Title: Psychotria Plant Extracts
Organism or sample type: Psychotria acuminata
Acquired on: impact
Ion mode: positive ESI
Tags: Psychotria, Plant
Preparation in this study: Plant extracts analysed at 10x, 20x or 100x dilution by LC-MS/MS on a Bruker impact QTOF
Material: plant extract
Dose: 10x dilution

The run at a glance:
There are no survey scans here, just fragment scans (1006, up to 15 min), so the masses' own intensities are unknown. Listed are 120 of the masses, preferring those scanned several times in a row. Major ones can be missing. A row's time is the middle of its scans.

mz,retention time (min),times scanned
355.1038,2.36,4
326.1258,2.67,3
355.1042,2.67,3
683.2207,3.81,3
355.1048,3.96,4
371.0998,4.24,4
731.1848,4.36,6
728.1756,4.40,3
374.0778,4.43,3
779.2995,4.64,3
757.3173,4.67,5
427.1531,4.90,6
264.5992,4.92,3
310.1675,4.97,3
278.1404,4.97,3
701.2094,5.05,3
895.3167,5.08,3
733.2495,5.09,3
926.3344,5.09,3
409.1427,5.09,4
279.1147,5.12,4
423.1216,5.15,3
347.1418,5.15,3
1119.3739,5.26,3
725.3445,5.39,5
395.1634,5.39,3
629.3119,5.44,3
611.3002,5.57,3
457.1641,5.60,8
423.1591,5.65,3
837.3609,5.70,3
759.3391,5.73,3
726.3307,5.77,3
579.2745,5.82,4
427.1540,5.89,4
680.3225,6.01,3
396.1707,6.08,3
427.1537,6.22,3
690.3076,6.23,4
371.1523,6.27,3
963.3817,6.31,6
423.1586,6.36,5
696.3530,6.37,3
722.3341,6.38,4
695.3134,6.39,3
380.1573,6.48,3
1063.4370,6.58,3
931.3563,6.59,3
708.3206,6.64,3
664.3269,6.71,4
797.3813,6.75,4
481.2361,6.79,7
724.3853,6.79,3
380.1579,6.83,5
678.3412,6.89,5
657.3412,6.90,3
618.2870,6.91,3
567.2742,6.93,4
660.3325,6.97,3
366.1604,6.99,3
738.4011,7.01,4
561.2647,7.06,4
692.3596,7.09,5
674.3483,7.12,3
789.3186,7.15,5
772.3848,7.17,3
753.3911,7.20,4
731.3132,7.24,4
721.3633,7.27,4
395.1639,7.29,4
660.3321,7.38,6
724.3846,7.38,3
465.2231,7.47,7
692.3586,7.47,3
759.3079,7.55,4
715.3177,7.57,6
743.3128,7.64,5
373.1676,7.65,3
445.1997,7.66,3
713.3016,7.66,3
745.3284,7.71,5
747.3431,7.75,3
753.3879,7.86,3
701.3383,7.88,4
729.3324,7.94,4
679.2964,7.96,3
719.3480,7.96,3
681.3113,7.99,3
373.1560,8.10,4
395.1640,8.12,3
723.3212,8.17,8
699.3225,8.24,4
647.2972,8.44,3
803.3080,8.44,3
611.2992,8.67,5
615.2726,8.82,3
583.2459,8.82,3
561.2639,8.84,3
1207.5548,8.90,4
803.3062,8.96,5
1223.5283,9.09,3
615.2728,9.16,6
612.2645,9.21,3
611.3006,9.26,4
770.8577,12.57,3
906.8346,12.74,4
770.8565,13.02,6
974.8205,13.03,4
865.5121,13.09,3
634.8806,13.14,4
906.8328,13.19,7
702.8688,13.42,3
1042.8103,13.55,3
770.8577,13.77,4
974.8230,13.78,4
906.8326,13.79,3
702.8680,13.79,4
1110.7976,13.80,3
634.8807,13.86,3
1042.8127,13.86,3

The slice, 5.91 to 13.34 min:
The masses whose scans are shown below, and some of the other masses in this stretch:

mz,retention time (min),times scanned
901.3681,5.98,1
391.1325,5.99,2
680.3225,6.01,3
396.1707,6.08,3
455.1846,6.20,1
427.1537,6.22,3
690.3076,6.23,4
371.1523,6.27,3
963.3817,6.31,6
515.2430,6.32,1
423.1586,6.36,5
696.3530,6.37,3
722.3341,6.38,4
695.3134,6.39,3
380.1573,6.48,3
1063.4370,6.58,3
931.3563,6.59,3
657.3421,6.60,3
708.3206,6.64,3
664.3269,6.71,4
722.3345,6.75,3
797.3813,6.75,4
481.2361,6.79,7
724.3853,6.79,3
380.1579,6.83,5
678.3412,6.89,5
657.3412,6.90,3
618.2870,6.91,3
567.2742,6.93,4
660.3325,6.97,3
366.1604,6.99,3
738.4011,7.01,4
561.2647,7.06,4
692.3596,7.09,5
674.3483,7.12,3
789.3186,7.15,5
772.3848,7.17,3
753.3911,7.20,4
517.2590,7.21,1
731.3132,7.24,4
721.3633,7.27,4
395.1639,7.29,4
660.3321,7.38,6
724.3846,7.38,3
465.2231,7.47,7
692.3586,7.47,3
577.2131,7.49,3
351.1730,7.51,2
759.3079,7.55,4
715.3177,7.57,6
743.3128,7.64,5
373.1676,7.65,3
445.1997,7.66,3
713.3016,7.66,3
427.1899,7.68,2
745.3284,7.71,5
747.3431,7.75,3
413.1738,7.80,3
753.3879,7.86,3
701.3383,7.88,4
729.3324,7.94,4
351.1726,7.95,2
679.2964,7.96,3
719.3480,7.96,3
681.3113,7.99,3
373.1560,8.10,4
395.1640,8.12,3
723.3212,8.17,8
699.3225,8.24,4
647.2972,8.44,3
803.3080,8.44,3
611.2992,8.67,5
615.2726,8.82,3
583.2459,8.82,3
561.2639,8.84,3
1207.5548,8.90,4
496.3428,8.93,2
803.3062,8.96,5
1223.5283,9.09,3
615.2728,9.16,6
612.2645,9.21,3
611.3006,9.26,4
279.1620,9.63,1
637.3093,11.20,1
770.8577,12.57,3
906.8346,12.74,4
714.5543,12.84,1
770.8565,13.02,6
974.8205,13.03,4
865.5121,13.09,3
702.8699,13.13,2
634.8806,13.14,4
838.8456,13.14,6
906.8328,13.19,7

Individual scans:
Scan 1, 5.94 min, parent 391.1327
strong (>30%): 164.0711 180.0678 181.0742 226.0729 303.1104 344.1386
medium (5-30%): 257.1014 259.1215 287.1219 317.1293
Likely formula C22H18N2O5 ([M+H]+, ion C22H19N2O5+). A better scan would help confirm this. Confidence 0.83.
Assigned peaks:
m/z 317.1293 C20H17N2O2+
m/z 226.0729 C13H10N2O2+•
m/z 181.0742 C9H11NO3+•
m/z 180.0678 C12H8N2+•
m/z 164.0711 C9H10NO2+

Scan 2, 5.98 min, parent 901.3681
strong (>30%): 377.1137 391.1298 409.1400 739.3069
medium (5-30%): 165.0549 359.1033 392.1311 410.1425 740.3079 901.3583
Ion formula probably C44H57N2O18+. Confidence 0.51.
Assigned peaks:
m/z 901.3583 C44H57N2O18+ (precursor)
m/z 739.3069 C38H47N2O13+
m/z 409.1400 C22H21N2O6+
m/z 391.1298 C22H19N2O5+
m/z 377.1137 C21H17N2O5+
m/z 359.1033 C21H15N2O4+
m/z 165.0549 C9H9O3+

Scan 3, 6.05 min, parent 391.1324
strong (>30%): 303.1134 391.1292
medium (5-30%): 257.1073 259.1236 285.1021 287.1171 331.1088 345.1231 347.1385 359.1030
Likely formula C22H18N2O5 ([M+H]+, ion C22H19N2O5+). Confidence 0.95. Likely class: Camptothecins.
Assigned peaks:
m/z 391.1292 C22H19N2O5+ (precursor)
m/z 359.1030 C21H15N2O4+
m/z 347.1385 C21H19N2O3+
m/z 345.1231 C21H17N2O3+
m/z 331.1088 C20H15N2O3+
m/z 303.1134 C19H15N2O2+
m/z 287.1171 C19H15N2O+
m/z 285.1021 C19H13N2O+
m/z 259.1236 C18H15N2+
m/z 257.1073 C18H13N2+

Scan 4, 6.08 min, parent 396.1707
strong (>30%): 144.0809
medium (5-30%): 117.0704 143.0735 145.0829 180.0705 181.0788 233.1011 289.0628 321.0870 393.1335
Ion formula probably C25H22N3O2+. Confidence 0.59.
Assigned peaks:
m/z 143.0735 C10H9N+•
m/z 117.0704 C9H9+

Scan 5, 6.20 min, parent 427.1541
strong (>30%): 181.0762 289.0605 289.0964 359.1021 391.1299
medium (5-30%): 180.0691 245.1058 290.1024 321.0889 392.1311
Reads as metal adduct ion. Confidence 0.71.

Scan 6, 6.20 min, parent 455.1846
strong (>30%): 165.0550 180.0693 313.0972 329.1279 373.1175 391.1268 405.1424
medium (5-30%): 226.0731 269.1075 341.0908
Reads as calcium adduct ion (CaC14H36N2O10Na+). Confidence 0.53.

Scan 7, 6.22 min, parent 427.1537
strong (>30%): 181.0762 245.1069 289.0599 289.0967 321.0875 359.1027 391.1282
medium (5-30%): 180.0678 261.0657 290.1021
Reads as metal adduct ion. Confidence 0.71.

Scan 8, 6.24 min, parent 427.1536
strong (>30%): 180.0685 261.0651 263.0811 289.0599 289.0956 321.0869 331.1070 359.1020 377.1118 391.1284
Reads as metal adduct ion. Confidence 0.71.

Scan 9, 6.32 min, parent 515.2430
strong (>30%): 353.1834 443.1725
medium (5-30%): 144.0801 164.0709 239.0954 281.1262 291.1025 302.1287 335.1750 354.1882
Likely formula C27H34N2O8 ([M+H]+, ion C27H35N2O8+). A better scan would help confirm this. Confidence 0.78.
Assigned peaks:
m/z 443.1725 C27H25NO5+•
m/z 353.1834 C18H27NO6+•
m/z 335.1750 C21H23N2O2+
m/z 291.1025 C19H15O3+
m/z 281.1262 C14H19NO5+•
m/z 164.0709 C9H10NO2+

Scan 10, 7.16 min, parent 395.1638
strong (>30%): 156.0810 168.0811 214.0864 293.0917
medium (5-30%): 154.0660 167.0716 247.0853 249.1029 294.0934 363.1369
Reads as calcium adduct ion (CaC15H32N2O5Cl+). Confidence 0.60.

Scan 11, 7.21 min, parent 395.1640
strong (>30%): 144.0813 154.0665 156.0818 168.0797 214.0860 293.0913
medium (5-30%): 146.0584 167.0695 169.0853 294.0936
Reads as calcium adduct ion (CaC15H32N2O5Cl+). Confidence 0.60.

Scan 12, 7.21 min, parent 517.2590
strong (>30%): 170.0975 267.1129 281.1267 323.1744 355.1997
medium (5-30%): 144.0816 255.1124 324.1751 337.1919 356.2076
Likely formula C27H36N2O8 ([M+H]+, ion C27H37N2O8+). Confidence 0.86.
Assigned peaks:
m/z 356.2076 C18H30NO6+
m/z 355.1997 C18H29NO6+•
m/z 337.1919 C21H25N2O2+
m/z 323.1744 C20H23N2O2+
m/z 281.1267 C14H19NO5+•
m/z 267.1129 C16H15N2O2+
m/z 255.1124 C15H15N2O2+

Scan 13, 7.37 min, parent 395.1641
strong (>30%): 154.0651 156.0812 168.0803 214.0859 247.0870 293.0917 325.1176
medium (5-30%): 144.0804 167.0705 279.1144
Reads as calcium adduct ion (CaC15H32N2O5Cl+). Confidence 0.60.

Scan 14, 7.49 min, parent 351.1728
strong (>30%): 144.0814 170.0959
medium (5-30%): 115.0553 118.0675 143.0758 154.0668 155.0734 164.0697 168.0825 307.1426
Ion formula probably C21H23N2O3+. Confidence 0.59.
Assigned peaks:
m/z 170.0959 C12H12N+
m/z 164.0697 C9H10NO2+
m/z 155.0734 C11H9N+•
Candidates for C21H22N2O3 [M+H]+, with the chance of each:
Pseudostrychnine, O=C1CC2OCC=C3CN4CCC56c7ccccc7N1C5C2C3CC46O: 0.14
19-epi-Cathenamine, COC(=O)C1=COC(C)C2=CN3CCc4c([nH]c5ccccc45)C3CC12: 0.07
none of these: 0.79

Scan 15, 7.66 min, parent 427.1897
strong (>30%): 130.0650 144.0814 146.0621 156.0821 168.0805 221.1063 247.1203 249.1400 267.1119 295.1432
Reads as calcium adduct ion (CaC16H36N2O6Cl+). Confidence 0.55.

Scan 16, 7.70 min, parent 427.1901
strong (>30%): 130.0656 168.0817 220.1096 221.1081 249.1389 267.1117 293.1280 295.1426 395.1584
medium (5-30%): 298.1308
Reads as calcium adduct ion (CaC16H36N2O6Cl+). Confidence 0.55.

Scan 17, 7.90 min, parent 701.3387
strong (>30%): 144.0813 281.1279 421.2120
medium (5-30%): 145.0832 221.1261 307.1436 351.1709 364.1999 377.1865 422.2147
Ion formula probably C42H45N4O6+. This ion alone may not settle the call. Confidence 0.66.
Assigned peaks:
m/z 421.2120 C25H29N2O4+
m/z 377.1865 C23H25N2O3+
m/z 364.1999 C19H28N2O5+•
m/z 351.1709 C21H23N2O3+
m/z 307.1436 C19H19N2O2+
m/z 281.1279 C17H17N2O2+

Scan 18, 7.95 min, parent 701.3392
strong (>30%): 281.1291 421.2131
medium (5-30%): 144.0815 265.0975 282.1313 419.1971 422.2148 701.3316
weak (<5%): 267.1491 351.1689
Ion formula probably C42H45N4O6+. This ion alone may not settle the call. Confidence 0.57.
Assigned peaks:
m/z 701.3316 C42H45N4O6+ (precursor)
m/z 421.2131 C25H29N2O4+
m/z 419.1971 C25H27N2O4+
m/z 281.1291 C17H17N2O2+
m/z 267.1491 C17H19N2O+
m/z 265.0975 C16H13N2O2+

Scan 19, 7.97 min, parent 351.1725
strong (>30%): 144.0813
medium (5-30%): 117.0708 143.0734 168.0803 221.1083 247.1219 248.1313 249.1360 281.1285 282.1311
Likely formula C21H22N2O3 ([M+H]+, ion C21H23N2O3+). Confidence 0.82.
Assigned peaks:
m/z 281.1285 C17H17N2O2+
m/z 248.1313 C17H16N2+•
m/z 221.1083 C15H13N2+
m/z 168.0803 C12H10N+
m/z 143.0734 C10H9N+•
m/z 117.0708 C9H9+

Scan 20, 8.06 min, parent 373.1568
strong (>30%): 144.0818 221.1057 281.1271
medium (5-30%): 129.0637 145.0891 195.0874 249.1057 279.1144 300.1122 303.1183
Ion formula probably C21H22N2NaO3+. This ion alone may not settle the call.

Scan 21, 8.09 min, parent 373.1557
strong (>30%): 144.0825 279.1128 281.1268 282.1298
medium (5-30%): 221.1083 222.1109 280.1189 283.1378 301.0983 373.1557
Ion formula probably C21H22N2NaO3+. This ion alone may not settle the call.

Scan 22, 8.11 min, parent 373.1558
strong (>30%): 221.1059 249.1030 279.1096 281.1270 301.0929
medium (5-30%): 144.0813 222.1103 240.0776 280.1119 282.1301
Ion formula probably C21H22N2NaO3+. This ion alone may not settle the call.

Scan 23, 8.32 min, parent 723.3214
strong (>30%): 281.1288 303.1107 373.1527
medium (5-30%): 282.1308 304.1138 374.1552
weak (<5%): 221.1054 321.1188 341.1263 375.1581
Ion formula probably C42H44N4NaO6+. This ion alone may not settle the call. Confidence 0.54.
Assigned peaks:
m/z 373.1527 C21H22N2NaO3+
m/z 321.1188 C14H17N4O5+
m/z 303.1107 C17H16N2NaO2+
m/z 281.1288 C17H17N2O2+

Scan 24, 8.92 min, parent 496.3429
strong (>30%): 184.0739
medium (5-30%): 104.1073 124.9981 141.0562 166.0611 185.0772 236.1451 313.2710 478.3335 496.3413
Composition C24H51NO7P+; not identified further. Confidence 0.98. Likely class: Glycerophospholipids.
Assigned peaks:
m/z 496.3413 C24H51NO7P+ (precursor)
m/z 184.0739 C5H15NO4P+
m/z 104.1073 C5H14NO+

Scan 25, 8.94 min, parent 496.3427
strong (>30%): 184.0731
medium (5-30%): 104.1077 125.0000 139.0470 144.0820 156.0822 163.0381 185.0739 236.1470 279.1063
Composition C24H51NO7P+; not identified further. Confidence 0.98. Likely class: Glycerophospholipids.
Assigned peaks:
m/z 184.0731 C5H15NO4P+
m/z 163.0381 C9H7O3+
m/z 125.0000 C2H6O4P+
m/z 104.1077 C5H14NO+

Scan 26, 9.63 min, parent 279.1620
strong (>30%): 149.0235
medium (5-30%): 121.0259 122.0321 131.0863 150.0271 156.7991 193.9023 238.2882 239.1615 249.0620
Likely formula C16H22O4 ([M+H]+, ion C16H23O4+). Confidence 0.79. Likely class: Benzene and substituted derivatives. A better scan would help confirm this.
Assigned peaks:
m/z 149.0235 C8H5O3+
m/z 131.0863 C10H11+

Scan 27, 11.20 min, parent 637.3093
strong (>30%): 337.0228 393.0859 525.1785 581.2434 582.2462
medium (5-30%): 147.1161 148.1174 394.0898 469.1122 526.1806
Ion formula probably C33H51O8P2+. Confidence 0.58.
Assigned peaks:
m/z 581.2434 C29H43O8P2+
m/z 525.1785 C25H35O8P2+
m/z 393.0859 C15H23O8P2+
m/z 337.0228 C11H15O8P2+
m/z 147.1161 C11H15+
Candidates for C33H50O8P2 [M+H]+, with the chance of each:
CC(C)(C)c1ccc(OP2(=O)OCC3(CO2)COP(=O)(Oc2ccc(C(C)(C)C)cc2C(C)(C)C)OC3)c(C(C)(C)C)c1: 0.47
none of these: 0.53

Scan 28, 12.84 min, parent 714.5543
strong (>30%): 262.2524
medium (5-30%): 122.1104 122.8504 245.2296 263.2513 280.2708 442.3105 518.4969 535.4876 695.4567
Tentatively the lipid HexCer 34:2;O3 (C40H75NO9, [M+H]+). Much of the strong signal is not assigned to this ion.

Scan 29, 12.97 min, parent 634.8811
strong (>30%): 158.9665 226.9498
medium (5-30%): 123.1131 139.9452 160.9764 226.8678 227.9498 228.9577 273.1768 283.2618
Reads as salt cluster ion. Confidence 0.80.

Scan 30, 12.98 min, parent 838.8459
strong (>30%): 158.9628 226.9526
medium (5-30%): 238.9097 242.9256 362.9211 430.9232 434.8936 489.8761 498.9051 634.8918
Reads as salt cluster ion (C12H8O20F6Na11+). A better scan would help confirm this. Confidence 0.88.

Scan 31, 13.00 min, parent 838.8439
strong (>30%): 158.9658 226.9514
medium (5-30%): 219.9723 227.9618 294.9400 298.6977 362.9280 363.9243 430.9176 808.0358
Reads as salt cluster ion. A better scan would help confirm this. Confidence 0.88.

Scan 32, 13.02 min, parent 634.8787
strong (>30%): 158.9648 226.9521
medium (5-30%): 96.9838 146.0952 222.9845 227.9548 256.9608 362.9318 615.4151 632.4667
Reads as salt cluster ion. Confidence 0.65.

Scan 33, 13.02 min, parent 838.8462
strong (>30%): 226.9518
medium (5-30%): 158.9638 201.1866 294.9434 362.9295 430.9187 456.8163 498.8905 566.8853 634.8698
Reads as salt cluster ion (C12H8O20F6Na11+). A better scan would help confirm this. Confidence 0.88.

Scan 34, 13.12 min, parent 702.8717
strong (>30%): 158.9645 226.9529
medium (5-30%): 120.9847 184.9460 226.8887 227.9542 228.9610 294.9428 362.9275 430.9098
Reads as salt cluster ion (C10O10F15Na6+). Confidence 0.64.

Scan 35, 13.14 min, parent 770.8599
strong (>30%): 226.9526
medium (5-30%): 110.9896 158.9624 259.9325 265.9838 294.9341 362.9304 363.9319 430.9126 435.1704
Reads as salt cluster ion (C11H7O18F6Na10+). A better scan would help confirm this. Confidence 0.82.

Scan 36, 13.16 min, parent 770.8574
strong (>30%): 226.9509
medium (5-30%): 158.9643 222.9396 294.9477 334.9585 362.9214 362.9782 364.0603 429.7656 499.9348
Reads as salt cluster ion (C11H7O18F6Na10+). A better scan would help confirm this. Confidence 0.88.

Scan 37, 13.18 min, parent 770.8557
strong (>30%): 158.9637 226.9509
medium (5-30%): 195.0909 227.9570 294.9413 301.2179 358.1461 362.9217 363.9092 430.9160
Reads as salt cluster ion. A better scan would help confirm this. Confidence 0.88.

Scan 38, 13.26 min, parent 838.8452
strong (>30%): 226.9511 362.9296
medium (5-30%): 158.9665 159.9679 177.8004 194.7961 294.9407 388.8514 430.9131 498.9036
Reads as salt cluster ion (C12H8O20F6Na11+). Confidence 0.89.

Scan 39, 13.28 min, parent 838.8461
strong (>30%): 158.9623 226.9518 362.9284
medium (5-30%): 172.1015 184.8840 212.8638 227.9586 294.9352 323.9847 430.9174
Reads as salt cluster ion (C12H8O20F6Na11+). A better scan would help confirm this. Confidence 0.88.

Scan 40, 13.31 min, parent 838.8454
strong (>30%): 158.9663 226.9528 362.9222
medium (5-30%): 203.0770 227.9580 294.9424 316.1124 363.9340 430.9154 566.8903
Reads as salt cluster ion (C12H8O20F6Na11+). Confidence 0.89.

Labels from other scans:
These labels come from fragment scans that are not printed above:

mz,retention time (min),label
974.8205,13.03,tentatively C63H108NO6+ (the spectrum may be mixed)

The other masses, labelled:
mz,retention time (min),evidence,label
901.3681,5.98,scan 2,tentatively C44H57N2O18+
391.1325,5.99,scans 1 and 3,probably C22H18N2O5 [M+H]+
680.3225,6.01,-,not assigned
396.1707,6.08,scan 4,tentatively C25H22N3O2+
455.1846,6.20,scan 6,probably a calcium adduct ion
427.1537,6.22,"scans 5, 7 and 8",probably a metal adduct ion
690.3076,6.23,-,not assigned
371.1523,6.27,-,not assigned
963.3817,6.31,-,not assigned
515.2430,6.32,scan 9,probably C27H34N2O8 [M+H]+
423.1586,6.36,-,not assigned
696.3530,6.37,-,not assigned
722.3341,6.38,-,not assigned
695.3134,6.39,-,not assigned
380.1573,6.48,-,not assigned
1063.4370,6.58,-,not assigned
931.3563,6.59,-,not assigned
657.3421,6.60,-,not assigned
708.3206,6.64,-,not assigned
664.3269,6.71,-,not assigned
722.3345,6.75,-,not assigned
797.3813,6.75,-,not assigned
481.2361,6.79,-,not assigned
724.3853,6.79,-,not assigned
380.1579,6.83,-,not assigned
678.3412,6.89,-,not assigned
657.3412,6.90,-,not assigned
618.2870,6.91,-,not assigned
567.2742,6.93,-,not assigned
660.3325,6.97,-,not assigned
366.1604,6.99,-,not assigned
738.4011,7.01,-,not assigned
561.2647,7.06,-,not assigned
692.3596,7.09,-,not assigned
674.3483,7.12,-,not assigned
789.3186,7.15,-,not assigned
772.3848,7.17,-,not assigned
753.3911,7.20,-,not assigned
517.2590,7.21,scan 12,probably C27H36N2O8 [M+H]+
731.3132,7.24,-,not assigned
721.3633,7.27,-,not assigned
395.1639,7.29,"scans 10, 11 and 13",probably a calcium adduct ion
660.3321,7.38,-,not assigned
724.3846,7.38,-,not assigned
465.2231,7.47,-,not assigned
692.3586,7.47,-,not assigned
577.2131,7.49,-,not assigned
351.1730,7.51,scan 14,tentatively C21H23N2O3+
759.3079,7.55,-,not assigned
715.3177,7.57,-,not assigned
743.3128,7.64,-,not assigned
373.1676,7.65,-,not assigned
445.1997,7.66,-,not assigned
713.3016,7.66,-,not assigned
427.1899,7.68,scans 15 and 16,probably a calcium adduct ion
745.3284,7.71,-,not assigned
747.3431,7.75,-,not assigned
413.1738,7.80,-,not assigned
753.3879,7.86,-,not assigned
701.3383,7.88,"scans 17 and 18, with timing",probably [2M+H]+ of the molecule that gives 351.1726 (C21H22N2O3)
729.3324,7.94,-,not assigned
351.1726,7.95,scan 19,probably C21H22N2O3 [M+H]+
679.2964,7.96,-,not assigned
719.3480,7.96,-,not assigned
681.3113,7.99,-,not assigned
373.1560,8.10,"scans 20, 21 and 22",tentatively C21H22N2NaO3+
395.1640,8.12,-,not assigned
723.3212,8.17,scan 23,tentatively C42H44N4NaO6+
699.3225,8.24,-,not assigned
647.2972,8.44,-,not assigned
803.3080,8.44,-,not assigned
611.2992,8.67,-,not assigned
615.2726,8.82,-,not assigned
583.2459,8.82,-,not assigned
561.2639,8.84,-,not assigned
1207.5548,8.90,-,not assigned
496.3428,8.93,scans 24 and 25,C24H51NO7P+
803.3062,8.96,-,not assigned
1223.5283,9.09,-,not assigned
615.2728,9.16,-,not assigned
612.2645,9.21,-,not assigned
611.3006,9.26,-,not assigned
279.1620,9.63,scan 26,probably C16H22O4 [M+H]+
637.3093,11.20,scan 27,tentatively C33H51O8P2+
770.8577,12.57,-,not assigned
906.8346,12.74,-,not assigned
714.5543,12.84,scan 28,"tentatively HexCer 34:2;O3, C40H75NO9 [M+H]+ (the spectrum may be mixed)"
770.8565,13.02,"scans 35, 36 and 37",probably a salt cluster ion
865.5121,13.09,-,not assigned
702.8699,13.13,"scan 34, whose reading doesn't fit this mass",not assigned
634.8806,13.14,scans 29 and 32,probably a salt cluster ion
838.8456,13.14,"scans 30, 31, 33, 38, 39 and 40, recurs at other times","probably a salt cluster ion (perhaps background, or a peak's tail)"
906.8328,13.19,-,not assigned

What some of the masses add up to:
- At 7.95 min, 2 masses probably come from one molecule, C21H22N2O3: 351.1726 [M+H]+ and 701.3383 [2M+H]+.